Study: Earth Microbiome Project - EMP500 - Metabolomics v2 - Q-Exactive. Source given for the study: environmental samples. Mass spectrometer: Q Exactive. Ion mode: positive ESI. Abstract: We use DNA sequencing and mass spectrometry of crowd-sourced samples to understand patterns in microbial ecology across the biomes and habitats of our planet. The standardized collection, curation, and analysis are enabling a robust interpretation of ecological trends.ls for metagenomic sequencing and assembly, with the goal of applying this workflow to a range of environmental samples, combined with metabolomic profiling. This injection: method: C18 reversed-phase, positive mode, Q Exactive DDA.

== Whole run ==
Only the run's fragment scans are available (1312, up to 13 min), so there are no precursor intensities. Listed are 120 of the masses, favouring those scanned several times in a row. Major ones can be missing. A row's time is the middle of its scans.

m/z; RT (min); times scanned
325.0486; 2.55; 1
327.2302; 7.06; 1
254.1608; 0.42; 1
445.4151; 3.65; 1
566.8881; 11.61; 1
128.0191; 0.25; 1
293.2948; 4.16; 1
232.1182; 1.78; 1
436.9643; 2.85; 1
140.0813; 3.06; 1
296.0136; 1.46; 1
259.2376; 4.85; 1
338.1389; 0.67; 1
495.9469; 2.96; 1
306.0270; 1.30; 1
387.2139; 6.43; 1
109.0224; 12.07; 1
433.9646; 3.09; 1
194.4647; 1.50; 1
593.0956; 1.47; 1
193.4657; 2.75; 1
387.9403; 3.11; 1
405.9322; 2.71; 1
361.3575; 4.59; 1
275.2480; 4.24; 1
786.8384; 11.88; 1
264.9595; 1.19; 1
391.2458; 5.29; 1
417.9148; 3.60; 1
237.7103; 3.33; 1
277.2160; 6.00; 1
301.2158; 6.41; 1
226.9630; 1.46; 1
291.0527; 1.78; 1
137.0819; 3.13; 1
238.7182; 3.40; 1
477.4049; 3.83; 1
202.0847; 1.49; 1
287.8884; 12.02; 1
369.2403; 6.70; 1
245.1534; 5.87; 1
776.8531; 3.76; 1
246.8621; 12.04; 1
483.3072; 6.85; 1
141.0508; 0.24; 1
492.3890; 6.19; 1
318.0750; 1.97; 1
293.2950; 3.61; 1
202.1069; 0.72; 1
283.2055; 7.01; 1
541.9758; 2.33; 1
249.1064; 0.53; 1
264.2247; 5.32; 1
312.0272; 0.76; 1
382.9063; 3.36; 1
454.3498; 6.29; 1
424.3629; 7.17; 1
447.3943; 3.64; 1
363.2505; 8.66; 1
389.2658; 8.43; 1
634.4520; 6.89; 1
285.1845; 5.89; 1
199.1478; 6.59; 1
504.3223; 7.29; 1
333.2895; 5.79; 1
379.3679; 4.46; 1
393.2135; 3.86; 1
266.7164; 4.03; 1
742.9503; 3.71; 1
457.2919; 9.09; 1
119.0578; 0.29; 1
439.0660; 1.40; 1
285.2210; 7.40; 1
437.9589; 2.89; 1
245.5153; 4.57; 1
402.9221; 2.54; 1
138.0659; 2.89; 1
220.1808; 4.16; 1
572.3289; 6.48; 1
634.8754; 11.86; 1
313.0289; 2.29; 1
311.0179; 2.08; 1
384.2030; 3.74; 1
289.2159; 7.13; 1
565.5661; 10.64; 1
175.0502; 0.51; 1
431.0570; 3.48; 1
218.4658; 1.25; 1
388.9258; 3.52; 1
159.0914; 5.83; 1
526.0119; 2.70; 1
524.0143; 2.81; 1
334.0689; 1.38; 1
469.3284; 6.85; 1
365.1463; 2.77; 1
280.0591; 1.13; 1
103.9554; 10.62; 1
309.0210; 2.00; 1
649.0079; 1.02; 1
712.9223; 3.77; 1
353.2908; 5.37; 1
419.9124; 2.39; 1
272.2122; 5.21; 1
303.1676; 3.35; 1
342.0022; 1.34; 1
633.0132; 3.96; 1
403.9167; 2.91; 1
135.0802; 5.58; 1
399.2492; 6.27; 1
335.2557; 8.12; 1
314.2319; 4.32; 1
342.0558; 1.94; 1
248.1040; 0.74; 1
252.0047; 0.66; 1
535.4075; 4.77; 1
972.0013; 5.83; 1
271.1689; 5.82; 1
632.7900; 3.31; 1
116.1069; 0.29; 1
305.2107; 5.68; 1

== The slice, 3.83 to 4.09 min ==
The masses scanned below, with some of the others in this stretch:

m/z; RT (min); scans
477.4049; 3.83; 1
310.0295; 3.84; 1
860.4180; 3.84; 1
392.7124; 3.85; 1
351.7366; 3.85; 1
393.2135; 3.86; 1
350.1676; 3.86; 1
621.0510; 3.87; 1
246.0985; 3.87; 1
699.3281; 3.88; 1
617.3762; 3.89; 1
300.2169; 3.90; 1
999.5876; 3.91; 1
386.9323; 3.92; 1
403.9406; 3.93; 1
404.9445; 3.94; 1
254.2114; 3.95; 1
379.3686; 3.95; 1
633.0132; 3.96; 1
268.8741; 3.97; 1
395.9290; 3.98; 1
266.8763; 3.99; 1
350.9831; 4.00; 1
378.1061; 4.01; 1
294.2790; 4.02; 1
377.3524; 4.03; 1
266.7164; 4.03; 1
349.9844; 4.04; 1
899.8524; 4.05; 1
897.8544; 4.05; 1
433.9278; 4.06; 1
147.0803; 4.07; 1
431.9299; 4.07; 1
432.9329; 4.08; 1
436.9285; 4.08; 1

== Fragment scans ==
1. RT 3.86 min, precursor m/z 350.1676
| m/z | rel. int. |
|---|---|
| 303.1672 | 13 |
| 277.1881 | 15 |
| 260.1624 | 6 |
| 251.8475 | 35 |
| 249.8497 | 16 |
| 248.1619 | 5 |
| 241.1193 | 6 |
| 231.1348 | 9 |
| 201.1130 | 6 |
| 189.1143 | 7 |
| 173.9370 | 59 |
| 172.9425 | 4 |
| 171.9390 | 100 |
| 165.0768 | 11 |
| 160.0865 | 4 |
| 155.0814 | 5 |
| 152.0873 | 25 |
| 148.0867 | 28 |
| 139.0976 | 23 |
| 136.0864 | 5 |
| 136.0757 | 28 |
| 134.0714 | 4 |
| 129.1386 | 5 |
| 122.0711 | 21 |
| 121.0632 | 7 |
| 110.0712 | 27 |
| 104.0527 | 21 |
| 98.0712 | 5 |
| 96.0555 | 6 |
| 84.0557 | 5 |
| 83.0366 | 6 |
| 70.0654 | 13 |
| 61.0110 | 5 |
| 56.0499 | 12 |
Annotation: Small ions: 148.0867 C8H10N3+, 139.0976 C6H11N4+, 136.0757 C8H10NO+, 122.0711 C6H8N3+, 110.0712 C5H8N3+, 96.0555 C4H6N3+, 84.0557 C3H6N3+, 70.0654 C4H8N+. Commonly read as 136.0757 (tyrosine immonium), 110.0712 (histidine immonium), though other structures fit.

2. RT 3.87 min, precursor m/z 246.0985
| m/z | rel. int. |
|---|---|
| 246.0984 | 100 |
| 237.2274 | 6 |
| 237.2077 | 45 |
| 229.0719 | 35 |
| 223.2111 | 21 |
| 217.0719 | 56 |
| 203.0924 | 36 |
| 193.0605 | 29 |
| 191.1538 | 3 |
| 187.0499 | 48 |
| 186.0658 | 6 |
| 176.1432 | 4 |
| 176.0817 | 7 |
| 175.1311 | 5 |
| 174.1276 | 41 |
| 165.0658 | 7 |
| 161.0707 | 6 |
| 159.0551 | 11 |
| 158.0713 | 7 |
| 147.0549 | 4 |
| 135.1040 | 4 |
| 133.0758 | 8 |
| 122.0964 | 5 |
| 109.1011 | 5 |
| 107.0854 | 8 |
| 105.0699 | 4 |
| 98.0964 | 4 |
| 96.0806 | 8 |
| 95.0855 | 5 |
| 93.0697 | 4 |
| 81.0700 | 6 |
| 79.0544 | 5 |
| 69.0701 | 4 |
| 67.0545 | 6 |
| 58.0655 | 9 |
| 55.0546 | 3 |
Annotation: C11H12N5O2+; most likely C11H11N5O2 as [M+H]+. No structure assigned. Estimated probability 0.96.
Peak formulas, by exact mass:
  55.0546 = C4H7+
  58.0655 = C3H8N+
  67.0545 = C5H7+
  69.0701 = C5H9+
  79.0544 = C6H7+
  81.0700 = C6H9+
  93.0697 = C7H9+
  105.0699 = C8H9+
  107.0854 = C8H11+
  122.0964 = C8H12N+
  133.0758 = C8H9N2+
  147.0549 = C8H7N2O+ (C3H5N3O lost)
  158.0713 = C9H8N3+ (C2H4N2O2 lost)
  159.0551 = C9H7N2O+ (C2H5N3O lost)
  161.0707 = C9H9N2O+ (C2H3N3O lost)
  165.0658 = C8H9N2O2+ (C3H3N3 lost)
  176.0817 = C9H10N3O+ (C2H2N2O lost)
  186.0658 = C10H8N3O+ (CH4N2O lost)
  187.0499 = C10H7N2O2+ (CH5N3 lost)
  203.0924 = C10H11N4O+ (HNCO lost)
  217.0719 = C10H9N4O2+ (CH3N lost)
  229.0719 = C11H9N4O2+ (NH3 lost)
  246.0984 = C11H12N5O2+ (precursor)
Chance of each structure for C11H11N5O2 [M+H]+:
  N=C1NC(=O)C(=C2CCNC(=O)c3[nH]ccc32)N1, p=0.23
  NC1=NC(=C2CNC(=O)c3[nH]ccc3C2)C(=O)N1, p=0.04
  none of these, p=0.73

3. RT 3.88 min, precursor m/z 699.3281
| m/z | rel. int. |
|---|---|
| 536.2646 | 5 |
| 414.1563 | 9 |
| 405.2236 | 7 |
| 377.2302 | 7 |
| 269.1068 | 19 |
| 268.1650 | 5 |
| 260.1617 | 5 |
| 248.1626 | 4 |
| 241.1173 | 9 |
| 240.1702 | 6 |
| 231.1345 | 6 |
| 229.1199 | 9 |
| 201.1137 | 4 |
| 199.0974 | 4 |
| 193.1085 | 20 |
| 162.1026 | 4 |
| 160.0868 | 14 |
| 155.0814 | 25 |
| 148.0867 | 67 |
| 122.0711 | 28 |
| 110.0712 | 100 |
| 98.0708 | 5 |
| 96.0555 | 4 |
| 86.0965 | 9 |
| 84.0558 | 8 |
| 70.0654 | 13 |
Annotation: Small ions: 160.0868 C9H10N3+, 155.0814 C7H11N2O2+, 148.0867 C8H10N3+, 122.0711 C6H8N3+, 110.0712 C5H8N3+, 86.0965 C5H12N+, 84.0558 C3H6N3+, 70.0654 C4H8N+. Commonly read as 110.0712 (histidine immonium), though other structures fit.

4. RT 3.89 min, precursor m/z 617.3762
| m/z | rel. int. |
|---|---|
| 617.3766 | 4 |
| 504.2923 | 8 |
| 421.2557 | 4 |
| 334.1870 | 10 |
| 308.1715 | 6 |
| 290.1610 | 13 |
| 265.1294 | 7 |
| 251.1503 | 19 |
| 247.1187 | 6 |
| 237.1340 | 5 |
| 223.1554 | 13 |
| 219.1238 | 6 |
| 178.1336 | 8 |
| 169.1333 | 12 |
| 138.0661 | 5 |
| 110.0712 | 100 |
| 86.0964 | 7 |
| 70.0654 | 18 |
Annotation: C30H49N8O6+; most likely C30H48N8O6 as [M+H]+. No structure assigned. Estimated probability 0.81. Likely class: Carboxylic acids and derivatives.
Peak formulas, by exact mass:
  70.0654 = C4H8N+
  86.0964 = C5H12N+
  110.0712 = C5H8N3+
  138.0661 = C6H8N3O+
  169.1333 = C9H17N2O+
  178.1336 = C10H16N3+
  219.1238 = C11H15N4O+
  223.1554 = C11H19N4O+
  237.1340 = C11H17N4O2+
  247.1187 = C12H15N4O2+
  251.1503 = C12H19N4O2+
  265.1294 = C12H17N4O3+
  290.1610 = C14H20N5O2+
  308.1715 = C14H22N5O3+
  334.1870 = C16H24N5O3+
  421.2557 = C20H33N6O4+
  504.2923 = C24H38N7O5+
  617.3766 = C30H49N8O6+ (precursor)
Chance of each structure for C30H48N8O6 [M+H]+:
  CCC(C)C1NC(=O)C(CC(C)C)NC(=O)C(Cc2cnc[nH]2)NC(=O)C(C(C)C)NC(=O)C2CCCN2C(=O)CNC1=O (in silico), p=0.08
  CC(C)CC1NC(=O)C(C(C)C)N(C)C(=O)C(Cc2cnc[nH]2)NC(=O)C(C(C)C)NC(=O)C2CCCN2C(=O)CNC1=O (in silico), p=0.03
  none of these, p=0.89

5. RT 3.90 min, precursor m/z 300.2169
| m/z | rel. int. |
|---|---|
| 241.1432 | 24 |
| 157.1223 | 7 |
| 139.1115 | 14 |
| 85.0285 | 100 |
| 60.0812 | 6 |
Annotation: acylcarnitine; CAR 9:1; C16H29NO4; [M+H]+.
Peak formulas, by exact mass:
  60.0812 = C3H10N+
  85.0285 = C4H5O2+
  139.1115 = C9H15O+
  157.1223 = C9H17O2+
  241.1432 = C13H21O4+ (C3H9N lost)

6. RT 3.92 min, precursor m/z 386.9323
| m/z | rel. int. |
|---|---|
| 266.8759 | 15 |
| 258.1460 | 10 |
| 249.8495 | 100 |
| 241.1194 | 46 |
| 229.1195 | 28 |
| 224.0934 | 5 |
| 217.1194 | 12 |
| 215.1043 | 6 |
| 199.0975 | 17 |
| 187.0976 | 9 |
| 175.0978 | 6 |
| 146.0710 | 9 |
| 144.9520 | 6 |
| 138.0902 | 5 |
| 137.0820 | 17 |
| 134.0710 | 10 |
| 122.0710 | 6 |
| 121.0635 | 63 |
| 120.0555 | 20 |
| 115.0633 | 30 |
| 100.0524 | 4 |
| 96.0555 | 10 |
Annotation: Small ions: 146.0710 C8H8N3+, 137.0820 C6H9N4+, 134.0710 C7H8N3+, 122.0710 C6H8N3+, 120.0555 C6H6N3+, 96.0555 C4H6N3+.

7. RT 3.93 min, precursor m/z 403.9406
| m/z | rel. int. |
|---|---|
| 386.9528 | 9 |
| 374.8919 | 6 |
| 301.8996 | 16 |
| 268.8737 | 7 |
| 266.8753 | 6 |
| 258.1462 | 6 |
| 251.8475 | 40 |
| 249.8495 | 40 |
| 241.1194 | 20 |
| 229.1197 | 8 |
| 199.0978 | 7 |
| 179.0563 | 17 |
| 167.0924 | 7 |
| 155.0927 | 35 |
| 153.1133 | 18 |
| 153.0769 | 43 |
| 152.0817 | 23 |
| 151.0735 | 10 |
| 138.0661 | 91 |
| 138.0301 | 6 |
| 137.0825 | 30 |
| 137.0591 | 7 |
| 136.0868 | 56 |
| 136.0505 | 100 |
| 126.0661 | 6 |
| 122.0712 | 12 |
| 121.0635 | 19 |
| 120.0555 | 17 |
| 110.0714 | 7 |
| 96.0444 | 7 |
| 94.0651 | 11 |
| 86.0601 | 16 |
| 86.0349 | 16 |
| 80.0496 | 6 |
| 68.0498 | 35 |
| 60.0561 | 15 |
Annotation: Small ions: 167.0924 C7H11N4O+, 155.0927 C6H11N4O+, 153.1133 C7H13N4+, 153.0769 C6H9N4O+, 152.0817 C7H10N3O+, 138.0661 C6H8N3O+, 138.0301 C5H4N3O2+, 137.0825 C6H9N4+, 136.0868 C7H10N3+, 126.0661 C5H8N3O+, 122.0712 C6H8N3+, 120.0555 C6H6N3+, 110.0714 C5H8N3+, 96.0444 C5H6NO+, 94.0651 C6H8N+, 86.0601 C4H8NO+, 80.0496 C5H6N+, 68.0498 C4H6N+.

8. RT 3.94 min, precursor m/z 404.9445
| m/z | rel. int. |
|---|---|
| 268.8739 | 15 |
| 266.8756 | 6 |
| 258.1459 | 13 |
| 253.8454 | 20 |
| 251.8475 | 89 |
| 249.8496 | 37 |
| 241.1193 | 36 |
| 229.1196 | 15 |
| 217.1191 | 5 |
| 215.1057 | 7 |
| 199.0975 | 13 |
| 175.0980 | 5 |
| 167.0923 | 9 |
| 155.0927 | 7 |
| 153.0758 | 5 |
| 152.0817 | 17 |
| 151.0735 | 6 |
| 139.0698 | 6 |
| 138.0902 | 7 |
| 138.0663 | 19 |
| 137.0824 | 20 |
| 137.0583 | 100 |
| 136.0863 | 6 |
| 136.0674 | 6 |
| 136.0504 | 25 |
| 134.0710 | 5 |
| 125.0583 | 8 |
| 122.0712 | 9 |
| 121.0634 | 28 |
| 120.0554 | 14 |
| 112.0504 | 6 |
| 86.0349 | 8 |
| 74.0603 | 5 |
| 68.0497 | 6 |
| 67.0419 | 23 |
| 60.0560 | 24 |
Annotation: Small ions: 167.0923 C7H11N4O+, 155.0927 C6H11N4O+, 152.0817 C7H10N3O+, 138.0663 C6H8N3O+, 137.0824 C6H9N4+, 136.0863 C7H10N3+, 122.0712 C6H8N3+, 120.0554 C6H6N3+, 112.0504 C4H6N3O+, 74.0603 C3H8NO+, 68.0497 C4H6N+.

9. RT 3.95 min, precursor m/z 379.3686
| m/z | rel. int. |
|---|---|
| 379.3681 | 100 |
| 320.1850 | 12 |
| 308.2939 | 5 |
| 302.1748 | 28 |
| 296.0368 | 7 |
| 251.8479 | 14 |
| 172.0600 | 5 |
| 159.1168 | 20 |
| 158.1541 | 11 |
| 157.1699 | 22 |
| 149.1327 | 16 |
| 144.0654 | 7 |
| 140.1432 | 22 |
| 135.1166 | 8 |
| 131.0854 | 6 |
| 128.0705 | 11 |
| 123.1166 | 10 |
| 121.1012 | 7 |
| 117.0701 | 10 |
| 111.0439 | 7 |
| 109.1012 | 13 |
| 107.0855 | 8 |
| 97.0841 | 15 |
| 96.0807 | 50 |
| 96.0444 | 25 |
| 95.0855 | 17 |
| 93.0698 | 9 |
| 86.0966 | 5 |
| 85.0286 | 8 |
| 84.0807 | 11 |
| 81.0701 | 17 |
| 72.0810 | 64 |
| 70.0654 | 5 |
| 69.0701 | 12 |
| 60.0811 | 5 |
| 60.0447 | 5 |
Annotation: Small ions: 172.0600 C7H10NO4+, 159.1168 C12H15+, 158.1541 C9H20NO+, 157.1699 C9H21N2+, 149.1327 C11H17+, 144.0654 C6H10NO3+, 140.1432 C9H18N+, 135.1166 C10H15+, 131.0854 C10H11+, 128.0705 C6H10NO2+, 123.1166 C9H15+, 121.1012 C9H13+, 117.0701 C9H9+, 111.0439 C6H7O2+, 109.1012 C8H13+, 107.0855 C8H11+, 96.0807 C6H10N+, 96.0444 C5H6NO+, 95.0855 C7H11+, 93.0698 C7H9+, 86.0966 C5H12N+, 85.0286 C4H5O2+, 84.0807 C5H10N+, 81.0701 C6H9+, 72.0810 C4H10N+, 70.0654 C4H8N+, 69.0701 C5H9+, 60.0811 C3H10N+, 60.0447 C2H6NO+. Commonly read as 84.0807 (lysine or pipecolate immonium), though other structures fit.

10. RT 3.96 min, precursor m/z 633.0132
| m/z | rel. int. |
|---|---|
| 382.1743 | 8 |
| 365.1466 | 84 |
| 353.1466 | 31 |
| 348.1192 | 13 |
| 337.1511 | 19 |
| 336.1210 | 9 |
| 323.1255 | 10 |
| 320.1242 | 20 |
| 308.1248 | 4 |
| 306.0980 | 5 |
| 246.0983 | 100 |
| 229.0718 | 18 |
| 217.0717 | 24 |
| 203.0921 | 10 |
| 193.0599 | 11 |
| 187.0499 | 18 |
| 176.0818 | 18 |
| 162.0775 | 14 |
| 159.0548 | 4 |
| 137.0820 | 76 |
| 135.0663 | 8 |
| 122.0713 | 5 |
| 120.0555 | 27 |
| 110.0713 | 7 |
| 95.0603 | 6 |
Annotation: Small ions: 162.0775 C7H8N5+, 137.0820 C6H9N4+, 135.0663 C6H7N4+, 122.0713 C6H8N3+, 120.0555 C6H6N3+, 110.0713 C5H8N3+, 95.0603 C5H7N2+.

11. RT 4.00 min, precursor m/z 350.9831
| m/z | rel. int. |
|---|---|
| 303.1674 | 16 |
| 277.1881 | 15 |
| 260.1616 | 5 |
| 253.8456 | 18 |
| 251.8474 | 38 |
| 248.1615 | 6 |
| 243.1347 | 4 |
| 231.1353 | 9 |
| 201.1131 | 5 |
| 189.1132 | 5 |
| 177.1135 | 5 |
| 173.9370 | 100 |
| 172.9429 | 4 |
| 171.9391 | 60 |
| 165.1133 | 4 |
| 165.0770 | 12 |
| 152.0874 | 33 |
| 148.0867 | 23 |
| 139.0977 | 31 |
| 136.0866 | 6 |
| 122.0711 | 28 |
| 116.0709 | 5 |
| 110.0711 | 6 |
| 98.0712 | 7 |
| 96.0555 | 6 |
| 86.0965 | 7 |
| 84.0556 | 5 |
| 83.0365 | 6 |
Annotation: Small ions: 148.0867 C8H10N3+, 139.0977 C6H11N4+, 136.0866 C7H10N3+, 122.0711 C6H8N3+, 110.0711 C5H8N3+, 98.0712 C4H8N3+, 96.0555 C4H6N3+, 86.0965 C5H12N+, 84.0556 C3H6N3+.

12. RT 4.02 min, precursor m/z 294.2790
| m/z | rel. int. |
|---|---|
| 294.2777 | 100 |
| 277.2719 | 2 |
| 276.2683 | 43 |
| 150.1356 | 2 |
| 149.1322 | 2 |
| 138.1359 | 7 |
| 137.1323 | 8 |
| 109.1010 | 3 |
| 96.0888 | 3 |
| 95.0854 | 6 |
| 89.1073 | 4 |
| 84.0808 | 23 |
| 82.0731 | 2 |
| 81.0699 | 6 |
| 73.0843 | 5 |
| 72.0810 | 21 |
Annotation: C19H36NO+; most likely C19H35NO as [M+H]+. No structure assigned. Estimated probability 0.86.
Peak formulas, by exact mass:
  72.0810 = C4H10N+
  81.0699 = C6H9+
  84.0808 = C5H10N+
  95.0854 = C7H11+
  109.1010 = C8H13+
  137.1323 = C10H17+
  149.1322 = C11H17+
  276.2683 = C19H34N+ (H2O lost)
  294.2777 = C19H36NO+ (precursor)
Chance of each structure for C19H35NO [M+H]+:
  hydroxy perhexiline, OC1CCC(C(CC2CCCCN2)C2CCCCC2)CC1, p=0.38
  2-(2,2-dicyclohexylethyl)piperidin-4-ol, OC1CCNC(CC(C2CCCCC2)C2CCCCC2)C1, p=0.05
  none of these, p=0.57

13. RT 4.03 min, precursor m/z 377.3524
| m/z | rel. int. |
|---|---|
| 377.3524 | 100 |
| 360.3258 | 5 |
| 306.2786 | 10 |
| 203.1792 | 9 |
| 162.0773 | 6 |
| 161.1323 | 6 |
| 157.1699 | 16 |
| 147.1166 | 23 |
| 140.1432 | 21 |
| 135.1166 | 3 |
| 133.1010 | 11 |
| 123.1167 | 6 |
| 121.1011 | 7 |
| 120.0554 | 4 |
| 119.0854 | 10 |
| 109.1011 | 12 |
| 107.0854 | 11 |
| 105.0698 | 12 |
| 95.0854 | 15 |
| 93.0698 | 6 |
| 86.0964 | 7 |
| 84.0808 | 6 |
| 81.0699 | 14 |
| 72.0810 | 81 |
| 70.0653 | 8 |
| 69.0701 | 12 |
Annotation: C24H45N2O+; most likely C24H44N2O as [M+H]+. No structure assigned. Estimated probability 0.94.
Peak formulas, by exact mass:
  69.0701 = C5H9+
  70.0653 = C4H8N+
  72.0810 = C4H10N+
  81.0699 = C6H9+
  84.0808 = C5H10N+
  86.0964 = C5H12N+
  93.0698 = C7H9+
  95.0854 = C7H11+
  105.0698 = C8H9+
  107.0854 = C8H11+
  109.1011 = C8H13+
  119.0854 = C9H11+
  121.1011 = C9H13+
  123.1167 = C9H15+
  133.1010 = C10H13+
  135.1166 = C10H15+
  140.1432 = C9H18N+
  147.1166 = C11H15+
  157.1699 = C9H21N2+
  161.1323 = C12H17+
  203.1792 = C15H23+
  306.2786 = C20H36NO+ (C4H9N lost)
  360.3258 = C24H42NO+ (NH3 lost)
  377.3524 = C24H45N2O+ (precursor)

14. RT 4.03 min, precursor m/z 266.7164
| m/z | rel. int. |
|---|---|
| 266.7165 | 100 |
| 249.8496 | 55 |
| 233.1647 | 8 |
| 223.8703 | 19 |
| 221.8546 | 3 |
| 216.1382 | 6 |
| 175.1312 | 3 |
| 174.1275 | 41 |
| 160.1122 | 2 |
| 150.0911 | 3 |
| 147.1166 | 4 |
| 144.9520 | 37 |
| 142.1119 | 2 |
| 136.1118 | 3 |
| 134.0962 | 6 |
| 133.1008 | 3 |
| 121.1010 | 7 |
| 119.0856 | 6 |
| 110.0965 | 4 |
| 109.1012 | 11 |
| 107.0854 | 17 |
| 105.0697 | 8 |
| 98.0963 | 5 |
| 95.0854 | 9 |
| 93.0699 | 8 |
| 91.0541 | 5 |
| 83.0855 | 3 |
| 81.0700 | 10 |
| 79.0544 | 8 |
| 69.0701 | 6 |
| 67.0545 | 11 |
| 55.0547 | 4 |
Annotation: No confident match or formula.

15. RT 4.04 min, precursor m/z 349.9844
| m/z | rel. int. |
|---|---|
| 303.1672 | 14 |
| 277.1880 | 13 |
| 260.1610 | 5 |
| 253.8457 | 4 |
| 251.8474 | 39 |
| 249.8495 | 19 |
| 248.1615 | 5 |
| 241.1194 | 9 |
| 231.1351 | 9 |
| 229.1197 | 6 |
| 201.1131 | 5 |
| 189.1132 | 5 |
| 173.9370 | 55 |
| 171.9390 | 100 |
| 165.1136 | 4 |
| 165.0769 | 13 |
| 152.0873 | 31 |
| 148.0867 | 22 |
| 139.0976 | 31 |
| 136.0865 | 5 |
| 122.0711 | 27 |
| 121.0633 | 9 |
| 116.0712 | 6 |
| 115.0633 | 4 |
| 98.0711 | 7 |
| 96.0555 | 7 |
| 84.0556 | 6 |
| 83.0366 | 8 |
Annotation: Small ions: 148.0867 C8H10N3+, 139.0976 C6H11N4+, 122.0711 C6H8N3+, 98.0711 C4H8N3+, 96.0555 C4H6N3+, 84.0556 C3H6N3+.

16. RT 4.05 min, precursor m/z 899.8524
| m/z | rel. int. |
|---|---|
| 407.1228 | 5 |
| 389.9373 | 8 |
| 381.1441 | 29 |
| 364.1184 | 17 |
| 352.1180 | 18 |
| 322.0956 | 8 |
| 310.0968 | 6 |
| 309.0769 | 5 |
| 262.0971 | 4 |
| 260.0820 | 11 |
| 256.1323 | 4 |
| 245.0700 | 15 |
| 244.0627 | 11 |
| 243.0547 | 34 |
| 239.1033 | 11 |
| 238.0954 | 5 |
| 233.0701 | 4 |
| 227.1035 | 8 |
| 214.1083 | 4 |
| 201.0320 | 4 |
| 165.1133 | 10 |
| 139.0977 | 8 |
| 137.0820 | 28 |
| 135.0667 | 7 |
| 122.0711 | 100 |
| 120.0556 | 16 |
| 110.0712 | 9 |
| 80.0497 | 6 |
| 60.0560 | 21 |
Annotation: Small ions: 165.1133 C8H13N4+, 139.0977 C6H11N4+, 137.0820 C6H9N4+, 135.0667 C6H7N4+, 122.0711 C6H8N3+, 120.0556 C6H6N3+, 110.0712 C5H8N3+, 80.0497 C5H6N+.

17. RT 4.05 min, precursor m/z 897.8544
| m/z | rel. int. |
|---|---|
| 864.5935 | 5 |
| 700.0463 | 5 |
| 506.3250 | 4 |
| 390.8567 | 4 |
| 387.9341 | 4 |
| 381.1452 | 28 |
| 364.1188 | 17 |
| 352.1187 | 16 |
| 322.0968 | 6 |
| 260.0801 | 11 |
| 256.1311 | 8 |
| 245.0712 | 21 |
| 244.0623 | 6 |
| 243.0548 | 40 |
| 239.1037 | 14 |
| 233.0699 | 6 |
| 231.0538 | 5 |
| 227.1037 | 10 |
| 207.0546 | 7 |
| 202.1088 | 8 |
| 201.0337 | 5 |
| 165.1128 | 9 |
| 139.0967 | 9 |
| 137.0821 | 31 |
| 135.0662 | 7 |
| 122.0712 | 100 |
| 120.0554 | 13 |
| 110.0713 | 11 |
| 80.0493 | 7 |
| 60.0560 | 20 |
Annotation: Small ions: 165.1128 C8H13N4+, 137.0821 C6H9N4+, 135.0662 C6H7N4+, 122.0712 C6H8N3+, 120.0554 C6H6N3+, 110.0713 C5H8N3+, 80.0493 C5H6N+.

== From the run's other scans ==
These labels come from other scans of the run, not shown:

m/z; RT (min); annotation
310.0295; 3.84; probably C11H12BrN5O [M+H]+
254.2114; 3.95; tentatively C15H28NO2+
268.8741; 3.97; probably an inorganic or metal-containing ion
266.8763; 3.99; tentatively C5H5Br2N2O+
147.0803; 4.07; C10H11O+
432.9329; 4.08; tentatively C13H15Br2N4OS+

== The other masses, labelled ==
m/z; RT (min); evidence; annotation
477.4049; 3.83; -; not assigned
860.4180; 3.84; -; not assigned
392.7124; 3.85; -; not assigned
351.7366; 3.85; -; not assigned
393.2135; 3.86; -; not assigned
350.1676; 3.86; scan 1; not assigned
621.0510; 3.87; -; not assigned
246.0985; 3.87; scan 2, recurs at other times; probably C11H11N5O2 [M+H]+ (perhaps background, or a peak's tail)
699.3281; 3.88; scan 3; not assigned
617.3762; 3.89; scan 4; probably C30H48N8O6 [M+H]+
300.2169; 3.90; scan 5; CAR 9:1, C16H29NO4 [M+H]+
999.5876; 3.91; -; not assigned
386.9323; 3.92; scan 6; not assigned
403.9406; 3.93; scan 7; not assigned
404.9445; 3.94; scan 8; not assigned
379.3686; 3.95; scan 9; not assigned
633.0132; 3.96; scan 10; not assigned
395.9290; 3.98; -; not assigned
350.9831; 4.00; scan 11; not assigned
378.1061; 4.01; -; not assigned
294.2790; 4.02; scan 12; probably C19H35NO [M+H]+
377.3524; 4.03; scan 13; probably C24H44N2O [M+H]+
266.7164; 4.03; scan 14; not assigned
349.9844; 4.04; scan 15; not assigned
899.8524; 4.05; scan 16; not assigned
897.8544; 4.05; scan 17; not assigned
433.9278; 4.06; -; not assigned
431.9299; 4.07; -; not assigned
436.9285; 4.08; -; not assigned